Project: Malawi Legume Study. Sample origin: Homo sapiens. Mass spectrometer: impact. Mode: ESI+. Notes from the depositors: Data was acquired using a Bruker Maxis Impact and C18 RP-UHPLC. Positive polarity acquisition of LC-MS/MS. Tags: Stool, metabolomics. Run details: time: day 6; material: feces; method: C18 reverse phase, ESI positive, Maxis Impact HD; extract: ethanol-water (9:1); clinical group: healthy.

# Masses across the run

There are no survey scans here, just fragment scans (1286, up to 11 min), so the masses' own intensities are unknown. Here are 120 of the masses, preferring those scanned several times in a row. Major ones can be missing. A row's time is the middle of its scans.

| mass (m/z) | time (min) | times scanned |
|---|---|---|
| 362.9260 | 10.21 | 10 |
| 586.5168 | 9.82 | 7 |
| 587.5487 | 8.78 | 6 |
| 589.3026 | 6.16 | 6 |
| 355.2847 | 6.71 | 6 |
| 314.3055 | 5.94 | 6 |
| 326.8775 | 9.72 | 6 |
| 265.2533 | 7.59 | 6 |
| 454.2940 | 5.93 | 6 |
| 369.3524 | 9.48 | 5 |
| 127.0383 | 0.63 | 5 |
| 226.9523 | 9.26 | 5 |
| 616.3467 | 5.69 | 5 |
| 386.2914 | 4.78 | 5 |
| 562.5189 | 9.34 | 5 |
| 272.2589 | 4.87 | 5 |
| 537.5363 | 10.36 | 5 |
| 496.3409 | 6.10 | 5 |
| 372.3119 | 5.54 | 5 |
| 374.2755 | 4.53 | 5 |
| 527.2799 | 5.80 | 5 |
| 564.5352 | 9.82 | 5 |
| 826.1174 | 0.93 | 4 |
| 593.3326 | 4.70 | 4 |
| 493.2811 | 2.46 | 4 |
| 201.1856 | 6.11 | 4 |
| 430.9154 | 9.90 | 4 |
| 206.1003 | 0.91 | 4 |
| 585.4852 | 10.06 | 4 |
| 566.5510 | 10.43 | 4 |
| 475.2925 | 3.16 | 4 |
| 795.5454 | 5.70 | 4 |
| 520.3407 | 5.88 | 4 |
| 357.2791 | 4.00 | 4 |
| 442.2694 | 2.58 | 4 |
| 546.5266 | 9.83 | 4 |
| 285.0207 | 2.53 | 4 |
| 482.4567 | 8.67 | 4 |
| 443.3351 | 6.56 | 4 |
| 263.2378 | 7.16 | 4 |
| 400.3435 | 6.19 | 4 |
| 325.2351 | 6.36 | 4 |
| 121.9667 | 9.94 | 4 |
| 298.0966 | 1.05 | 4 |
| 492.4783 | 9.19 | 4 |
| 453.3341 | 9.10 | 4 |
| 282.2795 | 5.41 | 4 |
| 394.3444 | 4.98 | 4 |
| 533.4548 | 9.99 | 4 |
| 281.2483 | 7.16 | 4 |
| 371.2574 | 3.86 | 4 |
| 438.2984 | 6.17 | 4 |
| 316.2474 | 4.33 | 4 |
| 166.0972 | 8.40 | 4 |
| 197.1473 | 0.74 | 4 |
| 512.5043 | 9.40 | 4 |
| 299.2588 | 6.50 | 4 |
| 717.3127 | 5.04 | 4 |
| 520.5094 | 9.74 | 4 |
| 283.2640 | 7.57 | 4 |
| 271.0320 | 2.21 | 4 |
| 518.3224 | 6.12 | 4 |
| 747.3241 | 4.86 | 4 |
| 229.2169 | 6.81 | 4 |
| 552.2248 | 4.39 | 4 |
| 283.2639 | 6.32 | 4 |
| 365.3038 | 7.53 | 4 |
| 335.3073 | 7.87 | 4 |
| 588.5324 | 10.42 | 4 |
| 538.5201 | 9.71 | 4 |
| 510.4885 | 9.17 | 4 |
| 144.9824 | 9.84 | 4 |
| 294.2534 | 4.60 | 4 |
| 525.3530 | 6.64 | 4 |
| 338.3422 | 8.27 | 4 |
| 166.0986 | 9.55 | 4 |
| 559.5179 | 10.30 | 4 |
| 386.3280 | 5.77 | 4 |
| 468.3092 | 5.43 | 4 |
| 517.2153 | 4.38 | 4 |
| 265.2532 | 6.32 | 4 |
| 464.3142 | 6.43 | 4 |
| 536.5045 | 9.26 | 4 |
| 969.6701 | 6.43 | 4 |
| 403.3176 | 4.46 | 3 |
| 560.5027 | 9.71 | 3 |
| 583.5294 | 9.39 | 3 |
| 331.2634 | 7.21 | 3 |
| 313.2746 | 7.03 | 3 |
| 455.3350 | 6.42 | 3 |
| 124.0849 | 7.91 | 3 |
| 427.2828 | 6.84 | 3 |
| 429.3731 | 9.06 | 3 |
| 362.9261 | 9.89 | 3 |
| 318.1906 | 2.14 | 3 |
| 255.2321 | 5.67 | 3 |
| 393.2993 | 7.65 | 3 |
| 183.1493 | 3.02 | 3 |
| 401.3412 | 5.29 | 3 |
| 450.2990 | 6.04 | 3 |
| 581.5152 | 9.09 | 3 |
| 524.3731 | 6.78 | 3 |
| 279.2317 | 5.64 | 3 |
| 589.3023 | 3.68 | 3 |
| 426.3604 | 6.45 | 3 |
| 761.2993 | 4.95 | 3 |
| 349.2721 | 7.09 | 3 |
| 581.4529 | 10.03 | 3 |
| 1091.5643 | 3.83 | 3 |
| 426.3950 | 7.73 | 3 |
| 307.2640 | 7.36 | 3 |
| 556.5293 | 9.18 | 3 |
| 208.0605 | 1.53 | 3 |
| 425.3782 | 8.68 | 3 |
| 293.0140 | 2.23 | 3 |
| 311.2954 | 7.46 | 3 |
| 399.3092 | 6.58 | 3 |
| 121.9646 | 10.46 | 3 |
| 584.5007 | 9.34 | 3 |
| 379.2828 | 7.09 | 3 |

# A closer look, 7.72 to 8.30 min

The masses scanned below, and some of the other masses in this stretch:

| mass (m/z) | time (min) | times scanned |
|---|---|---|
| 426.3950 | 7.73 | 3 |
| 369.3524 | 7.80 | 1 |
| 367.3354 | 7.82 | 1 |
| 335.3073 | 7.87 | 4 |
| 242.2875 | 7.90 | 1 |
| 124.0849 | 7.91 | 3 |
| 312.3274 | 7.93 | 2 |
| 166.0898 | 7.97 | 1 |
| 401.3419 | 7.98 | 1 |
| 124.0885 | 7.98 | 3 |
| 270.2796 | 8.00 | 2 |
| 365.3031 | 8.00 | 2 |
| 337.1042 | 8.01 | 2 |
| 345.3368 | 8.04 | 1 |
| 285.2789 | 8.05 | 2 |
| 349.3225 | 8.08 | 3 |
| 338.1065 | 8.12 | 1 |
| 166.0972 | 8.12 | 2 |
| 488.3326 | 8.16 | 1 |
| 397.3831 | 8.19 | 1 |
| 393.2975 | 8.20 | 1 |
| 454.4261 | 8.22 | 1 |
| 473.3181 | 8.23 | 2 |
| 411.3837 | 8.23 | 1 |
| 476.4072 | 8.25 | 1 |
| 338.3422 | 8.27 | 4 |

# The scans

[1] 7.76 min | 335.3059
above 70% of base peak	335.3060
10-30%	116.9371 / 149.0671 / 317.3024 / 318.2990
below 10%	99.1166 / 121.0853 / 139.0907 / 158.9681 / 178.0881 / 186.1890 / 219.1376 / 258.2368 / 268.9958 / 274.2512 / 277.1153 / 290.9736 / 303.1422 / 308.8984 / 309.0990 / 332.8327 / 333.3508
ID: Ion formula probably C21H39N2O+. A better scan would help confirm this.

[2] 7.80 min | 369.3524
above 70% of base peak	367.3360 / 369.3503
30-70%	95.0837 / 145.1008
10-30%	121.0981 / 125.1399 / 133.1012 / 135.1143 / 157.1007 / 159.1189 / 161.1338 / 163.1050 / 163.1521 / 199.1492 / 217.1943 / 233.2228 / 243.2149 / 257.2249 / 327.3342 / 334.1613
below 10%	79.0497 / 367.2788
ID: Ion formula C27H45+; adduct and structure open.

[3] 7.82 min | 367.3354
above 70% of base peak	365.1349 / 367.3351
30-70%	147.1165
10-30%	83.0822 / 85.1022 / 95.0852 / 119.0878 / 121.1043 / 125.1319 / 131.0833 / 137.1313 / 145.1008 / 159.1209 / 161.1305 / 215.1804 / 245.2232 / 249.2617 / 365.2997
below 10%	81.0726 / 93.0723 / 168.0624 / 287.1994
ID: Ion formula probably C27H43+.

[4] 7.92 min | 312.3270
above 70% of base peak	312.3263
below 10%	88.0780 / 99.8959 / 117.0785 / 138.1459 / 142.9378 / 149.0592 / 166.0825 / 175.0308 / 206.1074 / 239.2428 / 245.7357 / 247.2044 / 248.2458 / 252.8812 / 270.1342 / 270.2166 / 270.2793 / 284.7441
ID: Neutral losses: C3H6 to 270.2793. Ion formula C20H42NO+; adduct and structure open. A better scan would help confirm this.

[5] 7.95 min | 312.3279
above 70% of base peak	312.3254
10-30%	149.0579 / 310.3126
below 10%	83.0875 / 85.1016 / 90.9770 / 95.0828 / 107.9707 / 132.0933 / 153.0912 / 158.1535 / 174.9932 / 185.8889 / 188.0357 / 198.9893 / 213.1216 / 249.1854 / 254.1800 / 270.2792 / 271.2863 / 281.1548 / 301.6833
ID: Ion formula probably C20H42NO+. A better scan would help confirm this.

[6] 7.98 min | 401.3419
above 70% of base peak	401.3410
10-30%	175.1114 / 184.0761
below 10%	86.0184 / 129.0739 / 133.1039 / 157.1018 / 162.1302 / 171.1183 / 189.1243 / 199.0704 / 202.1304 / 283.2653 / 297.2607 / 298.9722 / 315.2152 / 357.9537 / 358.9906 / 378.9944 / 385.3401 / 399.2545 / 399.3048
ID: Small ions: 157.1018 C12H13+.

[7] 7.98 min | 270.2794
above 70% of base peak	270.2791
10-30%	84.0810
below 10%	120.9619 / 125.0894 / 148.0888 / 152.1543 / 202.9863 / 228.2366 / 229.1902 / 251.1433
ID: Ion formula probably C17H36NO+.

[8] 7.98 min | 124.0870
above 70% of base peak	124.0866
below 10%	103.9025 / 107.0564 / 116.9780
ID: Likely formula C6H9N3 ([M+H]+, ion C6H10N3+).

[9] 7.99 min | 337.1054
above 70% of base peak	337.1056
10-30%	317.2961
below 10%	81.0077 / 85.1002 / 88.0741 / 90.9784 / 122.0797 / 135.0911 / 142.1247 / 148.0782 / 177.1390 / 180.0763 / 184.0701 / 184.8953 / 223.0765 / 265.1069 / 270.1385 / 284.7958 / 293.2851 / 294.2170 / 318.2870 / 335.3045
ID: Ion formula probably C18H18NaO5+. A better scan would help confirm this.

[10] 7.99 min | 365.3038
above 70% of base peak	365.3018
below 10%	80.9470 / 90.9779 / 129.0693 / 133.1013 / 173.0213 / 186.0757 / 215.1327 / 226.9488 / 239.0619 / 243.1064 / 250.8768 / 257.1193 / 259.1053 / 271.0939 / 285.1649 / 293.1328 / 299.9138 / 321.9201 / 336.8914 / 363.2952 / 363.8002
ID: Ion formula probably C21H42NaO3+. Another ion of the same compound would help confirm this.

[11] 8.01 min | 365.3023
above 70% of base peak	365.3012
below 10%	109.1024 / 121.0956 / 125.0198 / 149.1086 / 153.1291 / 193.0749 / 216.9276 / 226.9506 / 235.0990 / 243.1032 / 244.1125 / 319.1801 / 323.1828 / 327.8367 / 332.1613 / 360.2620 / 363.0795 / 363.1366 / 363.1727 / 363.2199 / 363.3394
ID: Ion formula probably C21H42NaO3+. Another ion of the same compound would help confirm this.

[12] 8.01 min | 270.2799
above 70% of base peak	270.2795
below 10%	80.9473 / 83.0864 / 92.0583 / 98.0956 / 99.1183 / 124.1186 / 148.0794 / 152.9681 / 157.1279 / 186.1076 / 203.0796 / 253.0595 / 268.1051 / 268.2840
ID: Ion formula C17H36NO+; adduct and structure open. A better scan would help confirm this.

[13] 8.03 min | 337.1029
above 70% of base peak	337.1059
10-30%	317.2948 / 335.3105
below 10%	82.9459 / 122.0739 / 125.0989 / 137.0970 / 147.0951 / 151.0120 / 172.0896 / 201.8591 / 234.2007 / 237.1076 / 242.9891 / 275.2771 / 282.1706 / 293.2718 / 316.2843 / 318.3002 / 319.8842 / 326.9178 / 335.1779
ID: Ion formula probably C18H18NaO5+. A better scan would help confirm this.

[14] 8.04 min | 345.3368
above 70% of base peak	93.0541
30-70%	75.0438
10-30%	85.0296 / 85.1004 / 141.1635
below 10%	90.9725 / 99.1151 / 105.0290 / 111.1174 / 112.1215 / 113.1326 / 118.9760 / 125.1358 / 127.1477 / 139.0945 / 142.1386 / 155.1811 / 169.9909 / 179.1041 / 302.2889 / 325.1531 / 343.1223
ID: A weak lead: MG O-18:0, C21H44O3, [M+H]+. A better scan would help confirm this.

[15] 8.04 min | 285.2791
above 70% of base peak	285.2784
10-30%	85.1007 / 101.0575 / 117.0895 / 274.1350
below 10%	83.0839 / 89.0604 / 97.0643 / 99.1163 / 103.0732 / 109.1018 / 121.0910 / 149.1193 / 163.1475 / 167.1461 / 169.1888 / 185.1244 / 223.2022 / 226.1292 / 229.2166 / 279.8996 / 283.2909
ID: Neutral losses: C4H8 to 229.2166. Ion formula C18H37O2+; adduct and structure open.

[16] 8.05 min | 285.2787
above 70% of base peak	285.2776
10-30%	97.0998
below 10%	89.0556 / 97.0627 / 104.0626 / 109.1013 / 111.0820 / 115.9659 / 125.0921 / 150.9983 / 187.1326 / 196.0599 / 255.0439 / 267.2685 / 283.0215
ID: Neutral losses: H2O to 267.2685. Likely formula C18H36O2 ([M+H]+, ion C18H37O2+).

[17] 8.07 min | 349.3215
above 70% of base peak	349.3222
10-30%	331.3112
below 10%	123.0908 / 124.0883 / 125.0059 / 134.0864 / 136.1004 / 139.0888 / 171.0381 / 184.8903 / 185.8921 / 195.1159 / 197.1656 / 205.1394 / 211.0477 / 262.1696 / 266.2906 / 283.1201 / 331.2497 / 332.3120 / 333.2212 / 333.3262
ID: Neutral losses: H2O to 331.3112. Ion formula probably C22H41N2O+.

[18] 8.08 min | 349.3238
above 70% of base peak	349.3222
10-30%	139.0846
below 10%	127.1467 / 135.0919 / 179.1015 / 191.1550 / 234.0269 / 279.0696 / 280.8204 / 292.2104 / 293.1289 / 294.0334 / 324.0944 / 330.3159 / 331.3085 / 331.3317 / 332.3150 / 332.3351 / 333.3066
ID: Ion formula probably C22H41N2O+. A better scan would help confirm this.

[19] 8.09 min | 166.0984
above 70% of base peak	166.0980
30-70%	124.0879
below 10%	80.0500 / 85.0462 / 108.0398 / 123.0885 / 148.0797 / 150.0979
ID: Neutral losses: C2H2O to 124.0879. Likely formula C8H11N3O ([M+H]+, ion C8H12N3O+). A better scan would help confirm this.
Candidates for C8H11N3O [M+H]+, with the chance of each: N-(4,6-dimethylpyrimidin-2-yl)acetamide, CC(=O)Nc1nc(C)cc(C)n1, p=15% | something else, p=85%

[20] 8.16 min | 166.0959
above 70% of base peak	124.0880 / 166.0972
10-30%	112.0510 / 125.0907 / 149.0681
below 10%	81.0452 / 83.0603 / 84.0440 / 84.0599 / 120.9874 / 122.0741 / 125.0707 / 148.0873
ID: Likely formula C8H11N3O ([M+H]+, ion C8H12N3O+).
Candidates for C8H11N3O [M+H]+, with the chance of each: CC(=O)Nc1ccc(C)c(N)n1 (in silico), p=8% | CC(=O)Nc1cc(C)cc(N)n1 (in silico), p=4% | CC(=O)Nc1nc(N)ccc1C (in silico), p=3% | something else, p=85%

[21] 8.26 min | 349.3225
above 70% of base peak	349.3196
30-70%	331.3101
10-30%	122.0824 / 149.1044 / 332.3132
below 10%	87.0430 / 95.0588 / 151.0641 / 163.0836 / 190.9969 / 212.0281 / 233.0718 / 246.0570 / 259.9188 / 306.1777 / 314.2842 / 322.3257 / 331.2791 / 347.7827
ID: Neutral losses: H2O + NH3 to 314.2842. Ion formula probably C22H41N2O+.

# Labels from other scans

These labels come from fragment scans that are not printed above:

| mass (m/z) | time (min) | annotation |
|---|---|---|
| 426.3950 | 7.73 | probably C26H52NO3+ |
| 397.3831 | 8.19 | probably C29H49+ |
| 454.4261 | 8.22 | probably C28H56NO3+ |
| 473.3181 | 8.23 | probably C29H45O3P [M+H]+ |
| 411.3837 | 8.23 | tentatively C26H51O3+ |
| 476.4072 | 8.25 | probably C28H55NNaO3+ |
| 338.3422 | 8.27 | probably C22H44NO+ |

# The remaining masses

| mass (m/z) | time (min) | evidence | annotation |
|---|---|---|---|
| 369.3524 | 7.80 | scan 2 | probably C27H45+ |
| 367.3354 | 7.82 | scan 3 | tentatively C27H43+ |
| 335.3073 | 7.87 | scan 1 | tentatively C21H39N2O+ |
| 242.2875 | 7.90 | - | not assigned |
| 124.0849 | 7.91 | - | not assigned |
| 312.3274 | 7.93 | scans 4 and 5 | probably C20H42NO+ |
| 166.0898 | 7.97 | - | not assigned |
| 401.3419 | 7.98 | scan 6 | not assigned |
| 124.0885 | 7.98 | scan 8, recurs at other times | probably C6H9N3 [M+H]+ (perhaps background, or a peak's tail) |
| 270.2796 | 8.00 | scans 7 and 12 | tentatively C17H36NO+ |
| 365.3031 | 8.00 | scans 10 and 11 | tentatively C21H42NaO3+ |
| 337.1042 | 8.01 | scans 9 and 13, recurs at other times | tentatively C18H18NaO5+ (perhaps background, or a peak's tail) |
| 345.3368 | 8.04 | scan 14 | tentatively MG O-18:0, C21H44O3 [M+H]+ |
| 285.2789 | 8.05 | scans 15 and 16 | probably C18H36O2 [M+H]+ |
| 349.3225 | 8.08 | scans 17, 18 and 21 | tentatively C22H41N2O+ |
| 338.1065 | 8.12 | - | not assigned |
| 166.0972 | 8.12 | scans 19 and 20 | probably C8H11N3O [M+H]+ |
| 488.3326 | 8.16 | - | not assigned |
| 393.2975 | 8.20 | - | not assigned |